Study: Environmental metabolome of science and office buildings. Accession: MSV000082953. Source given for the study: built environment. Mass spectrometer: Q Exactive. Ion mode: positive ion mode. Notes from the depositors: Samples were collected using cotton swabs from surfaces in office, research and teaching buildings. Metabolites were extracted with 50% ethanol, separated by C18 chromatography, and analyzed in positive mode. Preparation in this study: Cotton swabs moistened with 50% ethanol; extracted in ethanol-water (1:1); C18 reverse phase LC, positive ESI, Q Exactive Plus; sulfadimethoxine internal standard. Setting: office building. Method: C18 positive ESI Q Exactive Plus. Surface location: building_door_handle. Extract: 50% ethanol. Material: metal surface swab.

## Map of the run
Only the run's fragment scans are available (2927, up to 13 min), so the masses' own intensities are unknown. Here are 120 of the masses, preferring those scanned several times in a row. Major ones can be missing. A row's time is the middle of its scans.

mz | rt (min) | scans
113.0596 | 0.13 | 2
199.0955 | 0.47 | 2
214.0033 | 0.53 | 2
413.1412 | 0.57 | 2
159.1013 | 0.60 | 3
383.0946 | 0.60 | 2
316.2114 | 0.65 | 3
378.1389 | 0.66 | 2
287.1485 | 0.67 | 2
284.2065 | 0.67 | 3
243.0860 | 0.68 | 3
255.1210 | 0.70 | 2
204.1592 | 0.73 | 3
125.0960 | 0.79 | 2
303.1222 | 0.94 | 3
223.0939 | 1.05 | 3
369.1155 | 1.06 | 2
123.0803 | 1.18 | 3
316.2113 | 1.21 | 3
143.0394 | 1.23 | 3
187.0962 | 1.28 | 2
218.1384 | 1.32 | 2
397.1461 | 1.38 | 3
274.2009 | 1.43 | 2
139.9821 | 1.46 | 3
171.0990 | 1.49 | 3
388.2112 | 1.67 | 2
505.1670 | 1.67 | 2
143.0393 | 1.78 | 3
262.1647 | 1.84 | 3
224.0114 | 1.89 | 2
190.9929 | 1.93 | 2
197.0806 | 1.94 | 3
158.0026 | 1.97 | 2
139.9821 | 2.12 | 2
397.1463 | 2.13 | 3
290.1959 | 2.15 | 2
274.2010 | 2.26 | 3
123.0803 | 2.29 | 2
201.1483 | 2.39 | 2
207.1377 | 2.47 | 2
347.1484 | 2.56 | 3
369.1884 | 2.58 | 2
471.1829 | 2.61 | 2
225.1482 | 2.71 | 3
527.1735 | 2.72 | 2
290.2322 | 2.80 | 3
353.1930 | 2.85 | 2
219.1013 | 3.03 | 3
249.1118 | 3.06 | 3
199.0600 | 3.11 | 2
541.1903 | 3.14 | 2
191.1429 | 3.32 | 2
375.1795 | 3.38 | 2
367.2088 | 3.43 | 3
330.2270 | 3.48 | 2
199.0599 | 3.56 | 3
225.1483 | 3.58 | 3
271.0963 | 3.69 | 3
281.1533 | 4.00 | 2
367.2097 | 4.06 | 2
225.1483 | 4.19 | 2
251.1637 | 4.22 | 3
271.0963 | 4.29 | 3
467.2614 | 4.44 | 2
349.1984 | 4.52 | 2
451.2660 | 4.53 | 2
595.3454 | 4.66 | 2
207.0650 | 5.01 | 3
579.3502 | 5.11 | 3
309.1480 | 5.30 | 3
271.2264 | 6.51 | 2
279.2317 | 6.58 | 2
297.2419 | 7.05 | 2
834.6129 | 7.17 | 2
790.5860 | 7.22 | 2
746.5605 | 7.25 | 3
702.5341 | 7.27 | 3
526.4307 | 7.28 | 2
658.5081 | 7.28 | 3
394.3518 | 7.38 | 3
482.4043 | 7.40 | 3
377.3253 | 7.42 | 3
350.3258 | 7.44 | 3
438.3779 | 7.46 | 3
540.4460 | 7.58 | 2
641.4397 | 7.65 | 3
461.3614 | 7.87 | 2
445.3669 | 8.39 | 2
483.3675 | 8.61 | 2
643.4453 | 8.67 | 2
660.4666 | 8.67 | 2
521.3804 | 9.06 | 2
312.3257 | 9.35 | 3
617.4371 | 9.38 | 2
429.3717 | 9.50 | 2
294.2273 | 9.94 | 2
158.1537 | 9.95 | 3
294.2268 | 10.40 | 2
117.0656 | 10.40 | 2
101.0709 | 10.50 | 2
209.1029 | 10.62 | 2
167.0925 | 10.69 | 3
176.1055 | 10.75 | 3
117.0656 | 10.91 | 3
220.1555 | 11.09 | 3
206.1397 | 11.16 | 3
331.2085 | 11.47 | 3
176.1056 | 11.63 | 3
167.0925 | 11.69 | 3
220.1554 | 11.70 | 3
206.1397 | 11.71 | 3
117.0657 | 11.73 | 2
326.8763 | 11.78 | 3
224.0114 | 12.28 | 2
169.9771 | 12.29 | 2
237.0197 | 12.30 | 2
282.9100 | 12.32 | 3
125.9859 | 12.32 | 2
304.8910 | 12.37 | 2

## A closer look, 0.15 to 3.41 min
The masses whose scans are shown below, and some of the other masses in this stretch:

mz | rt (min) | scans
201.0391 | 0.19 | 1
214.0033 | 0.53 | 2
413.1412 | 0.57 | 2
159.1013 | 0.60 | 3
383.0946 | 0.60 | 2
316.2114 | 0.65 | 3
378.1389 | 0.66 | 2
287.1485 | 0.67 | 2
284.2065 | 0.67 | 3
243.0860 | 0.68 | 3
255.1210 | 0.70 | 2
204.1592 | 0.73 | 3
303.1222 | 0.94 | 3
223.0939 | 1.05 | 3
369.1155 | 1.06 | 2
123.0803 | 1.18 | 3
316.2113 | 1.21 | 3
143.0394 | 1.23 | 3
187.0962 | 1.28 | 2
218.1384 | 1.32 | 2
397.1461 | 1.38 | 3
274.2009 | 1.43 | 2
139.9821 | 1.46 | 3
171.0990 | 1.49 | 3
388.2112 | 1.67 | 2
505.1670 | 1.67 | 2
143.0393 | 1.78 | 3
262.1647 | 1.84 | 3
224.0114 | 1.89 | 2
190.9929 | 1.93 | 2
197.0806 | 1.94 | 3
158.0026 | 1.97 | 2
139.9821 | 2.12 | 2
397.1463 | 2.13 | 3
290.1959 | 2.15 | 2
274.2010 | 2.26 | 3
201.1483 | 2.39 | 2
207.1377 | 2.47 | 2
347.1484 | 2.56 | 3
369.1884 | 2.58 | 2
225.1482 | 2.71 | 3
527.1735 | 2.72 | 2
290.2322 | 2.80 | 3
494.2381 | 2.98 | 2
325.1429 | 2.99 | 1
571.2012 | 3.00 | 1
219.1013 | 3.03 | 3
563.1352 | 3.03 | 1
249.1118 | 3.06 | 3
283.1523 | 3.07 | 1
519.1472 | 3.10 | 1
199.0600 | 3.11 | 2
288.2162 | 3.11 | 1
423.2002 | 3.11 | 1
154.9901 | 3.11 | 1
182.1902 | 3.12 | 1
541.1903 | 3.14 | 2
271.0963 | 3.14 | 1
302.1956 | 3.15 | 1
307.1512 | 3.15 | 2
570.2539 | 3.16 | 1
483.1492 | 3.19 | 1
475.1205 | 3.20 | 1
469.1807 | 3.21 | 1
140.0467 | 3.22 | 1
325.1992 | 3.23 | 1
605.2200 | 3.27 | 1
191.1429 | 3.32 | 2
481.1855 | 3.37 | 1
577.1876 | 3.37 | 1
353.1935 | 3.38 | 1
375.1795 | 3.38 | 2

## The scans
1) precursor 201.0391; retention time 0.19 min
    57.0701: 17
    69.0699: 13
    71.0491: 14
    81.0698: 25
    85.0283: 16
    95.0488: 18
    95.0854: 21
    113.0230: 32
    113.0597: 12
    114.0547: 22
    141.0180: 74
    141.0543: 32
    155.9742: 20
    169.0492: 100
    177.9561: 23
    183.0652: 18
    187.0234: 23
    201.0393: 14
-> The ion is C8H9O6+. Confidence 0.90.
Fragment ions: 69.0699 C5H9+; 71.0491 C4H7O+; 85.0283 C4H5O2+; 95.0488 C6H7O+; 113.0230 C5H5O3+ (C3H4O3 lost); 113.0597 C6H9O2+ (C2O4 lost); 141.0180 C6H5O4+ (C2H4O2 lost); 187.0234 C7H7O6+ (CH2 lost); 201.0393 C8H9O6+ precursor

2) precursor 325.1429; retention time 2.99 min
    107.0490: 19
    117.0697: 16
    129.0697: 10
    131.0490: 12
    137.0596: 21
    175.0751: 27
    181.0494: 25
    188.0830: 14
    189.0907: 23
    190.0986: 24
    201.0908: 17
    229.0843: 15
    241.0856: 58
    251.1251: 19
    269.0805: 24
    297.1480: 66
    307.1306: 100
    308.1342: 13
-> C20H21O4+; most likely C20H20O4 as [M+H]+. No structure assigned. Confidence 0.87.
Fragment ions: 107.0490 C7H7O+; 117.0697 C9H9+; 129.0697 C10H9+; 131.0490 C9H7O+; 137.0596 C8H9O2+; 175.0751 C11H11O2+; 181.0494 C9H9O4+; 188.0830 C12H12O2+•; 189.0907 C12H13O2+; 190.0986 C12H14O2+•; 201.0908 C13H13O2+; 241.0856 C15H13O3+ (C5H8O lost); 269.0805 C16H13O4+ (C4H8 lost); 297.1480 C19H21O3+ (CO lost)

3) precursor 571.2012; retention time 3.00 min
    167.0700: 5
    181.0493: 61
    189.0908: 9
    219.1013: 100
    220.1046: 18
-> The ion is C26H35O14+. Confidence 0.96.
Fragment ions: 167.0700 C9H11O3+; 181.0493 C9H9O4+; 189.0908 C12H13O2+; 219.1013 C13H15O3+

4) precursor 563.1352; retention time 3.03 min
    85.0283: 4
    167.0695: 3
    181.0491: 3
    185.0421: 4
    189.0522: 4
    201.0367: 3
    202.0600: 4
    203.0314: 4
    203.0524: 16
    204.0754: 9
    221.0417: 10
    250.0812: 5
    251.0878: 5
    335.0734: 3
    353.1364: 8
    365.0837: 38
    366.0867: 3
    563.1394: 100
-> [M+Na]+ of C24H28O14; a weak lead is COc1cc(C(=O)OCC2OC(Oc3c(OC)cc(C(=O)O)cc3OC)C(O)C(O)C2O)cc(OC)c1O or something close to it. Confidence 0.52.
Fragment ions: 85.0283 C4H5O2+; 167.0695 C9H11O3+; 181.0491 C9H9O4+; 185.0421 C6H10NaO5+; 189.0522 C9H10NaO3+; 201.0367 C6H10NaO6+; 202.0600 C10H11NaO3+•; 203.0314 C9H8NaO4+; 203.0524 C6H12NaO6+; 204.0754 C10H13NaO3+•; 221.0417 C9H10NaO5+; 250.0812 C11H15NaO5+•; 251.0878 C11H16NaO5+; 335.0734 C14H16NaO8+; 353.1364 C19H22NaO5+; 365.0837 C15H18NaO9+; 563.1394 C24H28NaO14+ precursor

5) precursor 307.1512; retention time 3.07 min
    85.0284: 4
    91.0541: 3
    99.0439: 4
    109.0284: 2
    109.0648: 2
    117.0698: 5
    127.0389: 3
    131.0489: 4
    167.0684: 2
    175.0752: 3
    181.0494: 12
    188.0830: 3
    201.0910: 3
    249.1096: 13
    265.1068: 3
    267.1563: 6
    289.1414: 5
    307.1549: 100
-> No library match. Tentative formulas, best first: C15H24NaO5+, score 0.42. Mass differences fit H2O to 289.1414. Fragments with one fitting formula: 127.0389 C6H7O3+, 117.0698 C9H9+, 109.0648 C7H9O+, 109.0284 C6H5O2+, 99.0439 C5H7O2+, 91.0541 C7H7+, 85.0284 C4H5O2+. Commonly read as 91.0541 (benzyl or tropylium), though other structures fit.

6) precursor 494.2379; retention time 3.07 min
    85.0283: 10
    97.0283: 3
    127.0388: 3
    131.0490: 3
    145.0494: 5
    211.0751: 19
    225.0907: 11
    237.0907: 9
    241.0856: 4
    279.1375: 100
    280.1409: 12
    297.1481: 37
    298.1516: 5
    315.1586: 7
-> C25H36NO9+; most likely C25H32O9 as [M+NH4]+. No structure assigned. Much of the strong signal is not assigned to this ion.

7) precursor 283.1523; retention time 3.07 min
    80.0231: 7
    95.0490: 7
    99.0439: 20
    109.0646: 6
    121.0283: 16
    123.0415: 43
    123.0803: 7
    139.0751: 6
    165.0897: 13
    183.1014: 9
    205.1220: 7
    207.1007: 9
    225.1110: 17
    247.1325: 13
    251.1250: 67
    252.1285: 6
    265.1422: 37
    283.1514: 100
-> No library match. Formula: undetermined. Mass differences fit H2O to 265.1422, CH4O to 251.1250. Fragments with one fitting formula: 139.0751 C8H11O2+, 123.0803 C8H11O+, 109.0646 C7H9O+, 99.0439 C5H7O2+, 95.0490 C6H7O+.

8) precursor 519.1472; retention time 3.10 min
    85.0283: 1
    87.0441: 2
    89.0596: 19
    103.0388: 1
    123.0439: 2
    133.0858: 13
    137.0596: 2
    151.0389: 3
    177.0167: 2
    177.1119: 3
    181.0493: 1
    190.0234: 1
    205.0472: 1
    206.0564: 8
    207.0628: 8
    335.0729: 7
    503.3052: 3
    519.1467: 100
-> [M+Na]+ of C23H28O12; a weak lead is COc1cc(CO)ccc1OC1OC(COC(=O)c2cc(OC)c(O)c(OC)c2)C(O)C(O)C1O or something close to it. Confidence 0.51. Class: Tannins. A better scan would help confirm this.
Ranked candidates for C23H28O12 [M+Na]+: COc1cc(CO)ccc1OC1OC(COC(=O)c2cc(OC)c(O)c(OC)c2)C(O)C(O)C1O, p=0.28; COc1cc(C(=O)OCC2OC(Oc3ccc(CCO)cc3O)C(O)C(O)C2O)cc(OC)c1O, p=0.07; COc1cc(C(=O)OCC2OC(Oc3cc(CCO)ccc3O)C(O)C(O)C2O)cc(OC)c1O, p=0.05; something else, p=0.60
Fragment ions: 85.0283 C4H5O2+; 87.0441 C4H7O2+; 89.0596 C4H9O2+; 103.0388 C4H7O3+; 123.0439 C7H7O2+; 133.0858 C6H13O3+; 137.0596 C8H9O2+; 151.0389 C8H7O3+; 177.1119 C8H17O4+; 181.0493 C9H9O4+; 205.0472 C9H10NaO4+; 206.0564 C11H10O4+•; 207.0628 C9H12NaO4+; 335.0729 C14H16NaO8+; 519.1467 C23H28NaO12+ precursor

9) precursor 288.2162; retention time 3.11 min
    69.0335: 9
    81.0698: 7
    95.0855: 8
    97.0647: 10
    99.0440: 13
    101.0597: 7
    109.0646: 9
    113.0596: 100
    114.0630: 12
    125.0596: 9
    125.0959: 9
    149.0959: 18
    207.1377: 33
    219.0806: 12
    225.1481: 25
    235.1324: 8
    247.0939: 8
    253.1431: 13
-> C15H30NO4+; most likely C15H26O4 as [M+NH4]+. No structure assigned. Confidence 0.78.
Fragment ions: 69.0335 C4H5O+; 81.0698 C6H9+; 95.0855 C7H11+; 97.0647 C6H9O+; 99.0440 C5H7O2+; 101.0597 C5H9O2+; 109.0646 C7H9O+; 113.0596 C6H9O2+; 125.0596 C7H9O2+; 149.0959 C10H13O+; 207.1377 C13H19O2+; 225.1481 C13H21O3+

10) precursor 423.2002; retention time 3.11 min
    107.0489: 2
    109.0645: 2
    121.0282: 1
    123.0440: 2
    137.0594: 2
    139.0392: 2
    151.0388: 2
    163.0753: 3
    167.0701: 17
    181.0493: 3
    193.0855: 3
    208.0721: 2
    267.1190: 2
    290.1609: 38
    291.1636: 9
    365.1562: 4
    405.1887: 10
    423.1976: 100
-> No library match. Formula: undetermined. Mass differences fit H2O to 405.1887. Fragments with one fitting formula: 167.0701 C9H11O3+, 139.0392 C7H7O3+.

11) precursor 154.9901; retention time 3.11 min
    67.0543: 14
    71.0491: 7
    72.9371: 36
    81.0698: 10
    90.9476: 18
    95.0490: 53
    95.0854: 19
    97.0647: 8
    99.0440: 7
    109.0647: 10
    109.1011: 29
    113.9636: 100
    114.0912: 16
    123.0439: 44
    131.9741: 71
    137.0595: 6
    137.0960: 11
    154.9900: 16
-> Likely iron adduct ion: FeC4H7N2O+. Confidence 0.89.

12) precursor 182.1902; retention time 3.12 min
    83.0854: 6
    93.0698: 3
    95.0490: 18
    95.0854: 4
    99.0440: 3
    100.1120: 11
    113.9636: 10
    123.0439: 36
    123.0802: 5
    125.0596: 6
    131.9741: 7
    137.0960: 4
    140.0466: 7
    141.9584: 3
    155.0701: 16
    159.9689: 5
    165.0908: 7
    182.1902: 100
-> Ion formula probably C12H24N+.

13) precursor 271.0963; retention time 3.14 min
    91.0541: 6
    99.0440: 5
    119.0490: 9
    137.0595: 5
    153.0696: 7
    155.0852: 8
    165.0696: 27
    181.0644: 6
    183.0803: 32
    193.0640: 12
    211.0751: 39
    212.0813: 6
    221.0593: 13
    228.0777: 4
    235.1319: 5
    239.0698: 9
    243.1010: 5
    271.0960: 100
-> [M+H]+ of C16H14O4; a weak lead is COc1cc(C=Cc2ccc(O)c(C=O)c2)ccc1O or something close to it. Confidence 0.51. Class: Stilbenes.
Ranked candidates for C16H14O4 [M+H]+: COc1cc(C=Cc2ccc(O)c(C=O)c2)ccc1O, p=0.12; COc1cc(C=Cc2ccc(O)cc2)cc(C=O)c1O (in silico), p=0.05; something else, p=0.83
Fragment ions: 91.0541 C7H7+; 99.0440 C5H7O2+; 119.0490 C8H7O+; 137.0595 C8H9O2+; 153.0696 C12H9+; 155.0852 C12H11+; 165.0696 C13H9+; 181.0644 C13H9O+ (C3H6O3 lost); 183.0803 C13H11O+ (C3H4O3 lost); 193.0640 C14H9O+ (C2H6O3 lost); 211.0751 C14H11O2+ (C2H4O2 lost); 221.0593 C15H9O2+; 228.0777 C14H12O3+•; 239.0698 C15H11O3+ (CH4O lost); 243.1010 C15H15O3+ (CO lost); 271.0960 C16H15O4+ precursor

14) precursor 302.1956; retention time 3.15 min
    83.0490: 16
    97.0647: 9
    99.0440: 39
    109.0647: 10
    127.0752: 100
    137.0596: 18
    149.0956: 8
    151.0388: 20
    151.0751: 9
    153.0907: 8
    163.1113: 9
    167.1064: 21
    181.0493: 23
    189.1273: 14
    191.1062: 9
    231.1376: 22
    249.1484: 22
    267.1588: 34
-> C15H28NO5+; most likely C15H24O5 as [M+NH4]+. No structure assigned. Confidence 0.77.
Fragment ions: 83.0490 C5H7O+; 97.0647 C6H9O+; 99.0440 C5H7O2+; 109.0647 C7H9O+; 127.0752 C7H11O2+; 137.0596 C8H9O2+; 149.0956 C10H13O+; 151.0388 C8H7O3+; 151.0751 C9H11O2+; 153.0907 C9H13O2+; 163.1113 C11H15O+; 167.1064 C10H15O2+; 189.1273 C13H17O+; 191.1062 C12H15O2+; 231.1376 C15H19O2+; 249.1484 C15H21O3+ (2 H2O + NH3 lost); 267.1588 C15H23O4+ (H2O + NH3 lost)

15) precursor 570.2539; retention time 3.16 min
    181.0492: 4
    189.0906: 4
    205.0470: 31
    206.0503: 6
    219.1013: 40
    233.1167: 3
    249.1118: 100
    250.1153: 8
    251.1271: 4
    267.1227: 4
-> C27H40NO12+; most likely C27H36O12 as [M+NH4]+. No structure assigned. Confidence 0.98. Class: Lignan glycosides.
Fragment ions: 219.1013 C13H15O3+; 249.1118 C14H17O4+; 267.1227 C14H19O5+

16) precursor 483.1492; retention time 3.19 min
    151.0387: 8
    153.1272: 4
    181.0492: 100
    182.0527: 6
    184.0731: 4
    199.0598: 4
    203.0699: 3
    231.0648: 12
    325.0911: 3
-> [M+H]+ of C22H26O12; a weak lead is COc1cc(OC2OC(COC(=O)c3cc(OC)c(O)c(OC)c3)C(O)C(O)C2O)ccc1O or something close to it. Confidence 0.51.
Ranked candidates for C22H26O12 [M+H]+: COc1cc(OC2OC(COC(=O)c3cc(OC)c(O)c(OC)c3)C(O)C(O)C2O)ccc1O, p=0.16; 4-Hydroxy-2-methoxyphenol 1-O-(6-O-syringoyl)glucoside, COc1cc(O)ccc1OC1OC(COC(=O)c2cc(OC)c(O)c(OC)c2)C(O)C(O)C1O, p=0.04; something else, p=0.80
Fragment ions: 151.0387 C8H7O3+; 153.1272 C10H17O+; 181.0492 C9H9O4+; 231.0648 C13H11O4+

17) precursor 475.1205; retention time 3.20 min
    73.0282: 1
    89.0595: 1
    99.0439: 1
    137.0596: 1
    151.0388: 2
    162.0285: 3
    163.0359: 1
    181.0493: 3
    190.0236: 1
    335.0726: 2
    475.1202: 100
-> [M+Na]+ of C21H24O11; a weak lead is COc1cc(C(=O)OCC2OC(Oc3ccc(O)cc3OC)C(O)C(O)C2O)ccc1O or something close to it. Confidence 0.52.
Ranked candidates for C21H24O11 [M+Na]+: COc1cc(C(=O)OCC2OC(Oc3ccc(O)cc3OC)C(O)C(O)C2O)ccc1O, p=0.21; COc1cc(OC2OC(COC(=O)c3ccc(O)c(OC)c3)C(O)C(O)C2O)ccc1O, p=0.05; something else, p=0.74
Fragment ions: 73.0282 C3H5O2+; 89.0595 C4H9O2+; 99.0439 C5H7O2+; 137.0596 C8H9O2+; 151.0388 C8H7O3+; 162.0285 C7H7NaO3+•; 163.0359 C7H8NaO3+; 181.0493 C9H9O4+; 190.0236 C8H7NaO4+•; 335.0726 C14H16NaO8+; 475.1202 C21H24NaO11+ precursor

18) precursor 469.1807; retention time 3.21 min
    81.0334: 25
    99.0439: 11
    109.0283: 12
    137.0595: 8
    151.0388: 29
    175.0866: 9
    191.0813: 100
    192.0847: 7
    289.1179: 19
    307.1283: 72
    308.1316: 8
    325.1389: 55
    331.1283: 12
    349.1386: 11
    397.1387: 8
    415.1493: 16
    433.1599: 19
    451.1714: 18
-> Ion formula probably C21H29N2O10+. A better scan would help confirm this. Confidence 0.83.
Fragment ions: 81.0334 C5H5O+; 99.0439 C5H7O2+; 109.0283 C6H5O2+; 137.0595 C8H9O2+; 151.0388 C8H7O3+; 175.0866 C10H11N2O+; 191.0813 C10H11N2O2+; 289.1179 C15H17N2O4+; 307.1283 C15H19N2O5+; 325.1389 C15H21N2O6+; 331.1283 C17H19N2O5+; 349.1386 C17H21N2O6+; 397.1387 C21H21N2O6+; 415.1493 C21H23N2O7+ (3 H2O lost); 433.1599 C21H25N2O8+ (2 H2O lost); 451.1714 C21H27N2O9+ (H2O lost)

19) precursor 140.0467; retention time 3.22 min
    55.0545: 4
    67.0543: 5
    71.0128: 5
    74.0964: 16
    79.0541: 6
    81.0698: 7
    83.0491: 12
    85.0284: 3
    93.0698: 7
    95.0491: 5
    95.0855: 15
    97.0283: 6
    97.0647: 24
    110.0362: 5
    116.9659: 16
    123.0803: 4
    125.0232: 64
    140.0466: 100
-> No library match. Formula: undetermined. Fragments with one fitting formula: 125.0232 C6H5O3+, 97.0283 C5H5O2+, 95.0491 C6H7O+, 83.0491 C5H7O+, 79.0541 C6H7+, 71.0128 C3H3O2+, 67.0543 C5H7+.

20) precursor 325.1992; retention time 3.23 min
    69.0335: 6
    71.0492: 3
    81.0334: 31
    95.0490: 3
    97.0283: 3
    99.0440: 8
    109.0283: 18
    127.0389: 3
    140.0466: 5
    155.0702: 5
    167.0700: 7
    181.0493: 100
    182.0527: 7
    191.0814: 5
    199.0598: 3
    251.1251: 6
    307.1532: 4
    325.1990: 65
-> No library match. Formula: undetermined. Fragments with one fitting formula: 109.0283 C6H5O2+, 99.0440 C5H7O2+, 81.0334 C5H5O+, 69.0335 C4H5O+.

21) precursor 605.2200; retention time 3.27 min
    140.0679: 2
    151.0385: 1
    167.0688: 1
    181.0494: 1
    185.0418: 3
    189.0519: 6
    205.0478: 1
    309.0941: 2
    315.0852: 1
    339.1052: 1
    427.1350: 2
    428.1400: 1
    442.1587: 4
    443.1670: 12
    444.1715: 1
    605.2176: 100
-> [M+Na]+ of C28H38O13; a weak lead is Tortoside B (Manglieside E), COc1cc(C2OCC(Cc3cc(OC)c(OC4OC(CO)C(O)C(O)C4O)c(OC)c3)C2CO)cc(OC)c1O or something close to it. Confidence 0.51.
Ranked candidates for C28H38O13 [M+Na]+: Tortoside B (Manglieside E), COc1cc(C2OCC(Cc3cc(OC)c(OC4OC(CO)C(O)C(O)C4O)c(OC)c3)C2CO)cc(OC)c1O, p=0.19; 5,5'-Dimethoxylariciresinol 4-O-glucoside, COc1cc(CC2COC(c3cc(OC)c(OC4OC(CO)C(O)C(O)C4O)c(OC)c3)C2CO)cc(OC)c1O, p=0.15; COc1cc(C2CC(CO)C(Cc3cc(OC)c(OC4OC(CO)C(O)C(O)C4O)c(OC)c3)O2)cc(OC)c1O, p=0.07; something else, p=0.59
Fragment ions: 151.0385 C8H7O3+; 181.0494 C9H9O4+; 185.0418 C6H10NaO5+; 189.0519 C9H10NaO3+; 205.0478 C9H10NaO4+; 309.0941 C13H18NaO7+; 315.0852 C17H15O6+; 339.1052 C14H20NaO8+; 427.1350 C21H24NaO8+; 442.1587 C22H27NaO8+•; 443.1670 C22H28NaO8+; 605.2176 C28H38NaO13+ precursor

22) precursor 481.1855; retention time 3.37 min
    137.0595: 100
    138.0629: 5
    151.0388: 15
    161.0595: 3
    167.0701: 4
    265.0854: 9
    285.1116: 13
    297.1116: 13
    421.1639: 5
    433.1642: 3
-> C27H29O8+; most likely C27H28O8 as [M+H]+. No structure assigned. Confidence 0.78.
Fragment ions: 137.0595 C8H9O2+; 151.0388 C8H7O3+; 265.0854 C17H13O3+; 285.1116 C17H17O4+; 297.1116 C18H17O4+; 421.1639 C25H25O6+ (C2H4O2 lost)

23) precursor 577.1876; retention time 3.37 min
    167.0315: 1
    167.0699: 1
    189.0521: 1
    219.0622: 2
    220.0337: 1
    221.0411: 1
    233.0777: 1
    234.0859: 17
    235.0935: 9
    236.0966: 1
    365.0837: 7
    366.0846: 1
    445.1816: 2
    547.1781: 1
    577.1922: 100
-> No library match. Tentative formulas, best first: C26H34NaO13+, score 0.44.

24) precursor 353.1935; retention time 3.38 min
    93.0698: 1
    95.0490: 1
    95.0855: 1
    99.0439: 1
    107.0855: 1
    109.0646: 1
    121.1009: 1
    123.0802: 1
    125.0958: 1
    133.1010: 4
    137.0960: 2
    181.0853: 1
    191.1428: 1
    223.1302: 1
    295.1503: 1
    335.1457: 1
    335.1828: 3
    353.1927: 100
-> Ion formula probably C17H30NaO6+. A better scan would help confirm this. Confidence 0.63.
Fragment ions: 93.0698 C7H9+; 95.0490 C6H7O+; 95.0855 C7H11+; 99.0439 C5H7O2+; 107.0855 C8H11+; 109.0646 C7H9O+; 123.0802 C8H11O+; 133.1010 C10H13+; 137.0960 C9H13O+; 181.0853 C10H13O3+; 191.1428 C13H19O+; 223.1302 C11H20NaO3+; 295.1503 C14H24NaO5+ (C3H6O lost); 335.1828 C17H28NaO5+ (H2O lost); 353.1927 C17H30NaO6+ precursor

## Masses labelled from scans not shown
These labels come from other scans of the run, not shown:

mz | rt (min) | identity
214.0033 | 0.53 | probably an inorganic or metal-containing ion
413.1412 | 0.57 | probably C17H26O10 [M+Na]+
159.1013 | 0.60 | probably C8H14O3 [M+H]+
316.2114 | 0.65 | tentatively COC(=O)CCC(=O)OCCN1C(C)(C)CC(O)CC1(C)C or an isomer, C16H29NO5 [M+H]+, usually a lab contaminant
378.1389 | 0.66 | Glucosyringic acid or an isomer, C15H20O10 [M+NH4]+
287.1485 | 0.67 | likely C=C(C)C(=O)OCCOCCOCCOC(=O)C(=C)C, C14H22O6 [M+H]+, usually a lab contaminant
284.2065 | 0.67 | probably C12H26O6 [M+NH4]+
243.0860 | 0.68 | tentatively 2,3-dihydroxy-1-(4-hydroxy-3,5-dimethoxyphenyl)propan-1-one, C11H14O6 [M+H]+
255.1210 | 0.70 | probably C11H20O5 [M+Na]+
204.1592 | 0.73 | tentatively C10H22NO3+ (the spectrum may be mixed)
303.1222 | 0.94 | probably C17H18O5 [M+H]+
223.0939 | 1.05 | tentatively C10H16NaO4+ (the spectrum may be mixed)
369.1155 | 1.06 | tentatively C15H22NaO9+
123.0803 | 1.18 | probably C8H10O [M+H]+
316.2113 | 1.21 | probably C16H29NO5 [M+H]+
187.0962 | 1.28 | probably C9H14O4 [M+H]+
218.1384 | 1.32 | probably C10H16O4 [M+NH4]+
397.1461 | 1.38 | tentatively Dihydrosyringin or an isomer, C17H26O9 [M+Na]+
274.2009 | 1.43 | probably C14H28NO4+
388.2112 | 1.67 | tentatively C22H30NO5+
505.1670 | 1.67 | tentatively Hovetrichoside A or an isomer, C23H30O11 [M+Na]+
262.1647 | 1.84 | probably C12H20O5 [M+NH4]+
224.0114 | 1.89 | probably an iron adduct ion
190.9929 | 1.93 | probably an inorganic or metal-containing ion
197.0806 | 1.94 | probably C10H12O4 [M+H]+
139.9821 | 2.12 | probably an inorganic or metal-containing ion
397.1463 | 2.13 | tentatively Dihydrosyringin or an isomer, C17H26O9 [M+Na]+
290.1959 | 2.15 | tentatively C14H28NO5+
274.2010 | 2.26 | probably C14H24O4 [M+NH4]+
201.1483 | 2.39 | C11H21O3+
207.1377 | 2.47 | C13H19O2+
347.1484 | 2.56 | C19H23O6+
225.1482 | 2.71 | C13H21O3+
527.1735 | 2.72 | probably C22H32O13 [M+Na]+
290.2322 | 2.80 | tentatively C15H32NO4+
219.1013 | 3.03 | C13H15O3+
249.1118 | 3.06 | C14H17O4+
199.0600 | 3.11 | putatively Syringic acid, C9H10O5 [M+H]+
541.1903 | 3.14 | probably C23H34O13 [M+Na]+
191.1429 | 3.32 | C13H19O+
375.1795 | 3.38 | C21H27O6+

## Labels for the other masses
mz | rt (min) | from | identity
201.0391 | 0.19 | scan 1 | C8H9O6+
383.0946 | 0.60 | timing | probably [M+Na]+ of the molecule that gives 378.1389 (Glucosyringic acid or an isomer)
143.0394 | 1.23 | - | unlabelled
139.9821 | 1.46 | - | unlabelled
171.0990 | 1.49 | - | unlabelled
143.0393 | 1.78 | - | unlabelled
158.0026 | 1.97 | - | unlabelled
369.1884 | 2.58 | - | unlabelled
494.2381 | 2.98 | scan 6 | probably C25H32O9 [M+NH4]+ (the spectrum may be mixed)
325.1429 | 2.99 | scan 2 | probably C20H20O4 [M+H]+
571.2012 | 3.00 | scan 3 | C26H35O14+
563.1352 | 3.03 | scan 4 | tentatively COc1cc(C(=O)OCC2OC(Oc3c(OC)cc(C(=O)O)cc3OC)C(O)C(O)C2O)cc(OC)c1O or an isomer, C24H28O14 [M+Na]+
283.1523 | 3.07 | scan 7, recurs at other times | unlabelled (perhaps background, or a peak's tail)
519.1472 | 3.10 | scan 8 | tentatively COc1cc(CO)ccc1OC1OC(COC(=O)c2cc(OC)c(O)c(OC)c2)C(O)C(O)C1O or an isomer, C23H28O12 [M+Na]+
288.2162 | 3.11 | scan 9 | probably C15H26O4 [M+NH4]+
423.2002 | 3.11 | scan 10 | unlabelled
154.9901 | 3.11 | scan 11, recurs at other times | probably an iron adduct ion (perhaps background, or a peak's tail)
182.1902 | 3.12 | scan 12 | tentatively C12H24N+
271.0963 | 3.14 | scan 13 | tentatively COc1cc(C=Cc2ccc(O)c(C=O)c2)ccc1O or an isomer, C16H14O4 [M+H]+
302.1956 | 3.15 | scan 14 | probably C15H24O5 [M+NH4]+
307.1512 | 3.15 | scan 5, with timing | probably [M+Na]+ of the molecule that gives 302.1956 (C15H24O5)
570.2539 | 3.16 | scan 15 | probably C27H36O12 [M+NH4]+
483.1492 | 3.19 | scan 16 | tentatively COc1cc(OC2OC(COC(=O)c3cc(OC)c(O)c(OC)c3)C(O)C(O)C2O)ccc1O or an isomer, C22H26O12 [M+H]+
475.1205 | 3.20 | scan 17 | tentatively COc1cc(C(=O)OCC2OC(Oc3ccc(O)cc3OC)C(O)C(O)C2O)ccc1O or an isomer, C21H24O11 [M+Na]+
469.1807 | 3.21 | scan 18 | tentatively C21H29N2O10+
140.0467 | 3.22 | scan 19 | unlabelled
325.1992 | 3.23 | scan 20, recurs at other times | unlabelled (perhaps background, or a peak's tail)
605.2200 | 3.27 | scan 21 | tentatively Tortoside B (Manglieside E) or an isomer, C28H38O13 [M+Na]+
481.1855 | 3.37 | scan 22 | probably C27H28O8 [M+H]+
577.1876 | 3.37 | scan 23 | unlabelled
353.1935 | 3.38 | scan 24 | tentatively C17H30NaO6+

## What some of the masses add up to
- At 0.66 min, 2 masses probably come from one molecule, Glucosyringic acid or an isomer (C15H20O10): 378.1389 [M+NH4]+ and 383.0946 [M+Na]+.
- At 3.15 min, 2 masses probably come from one molecule, C15H24O5: 302.1956 [M+NH4]+ and 307.1512 [M+Na]+.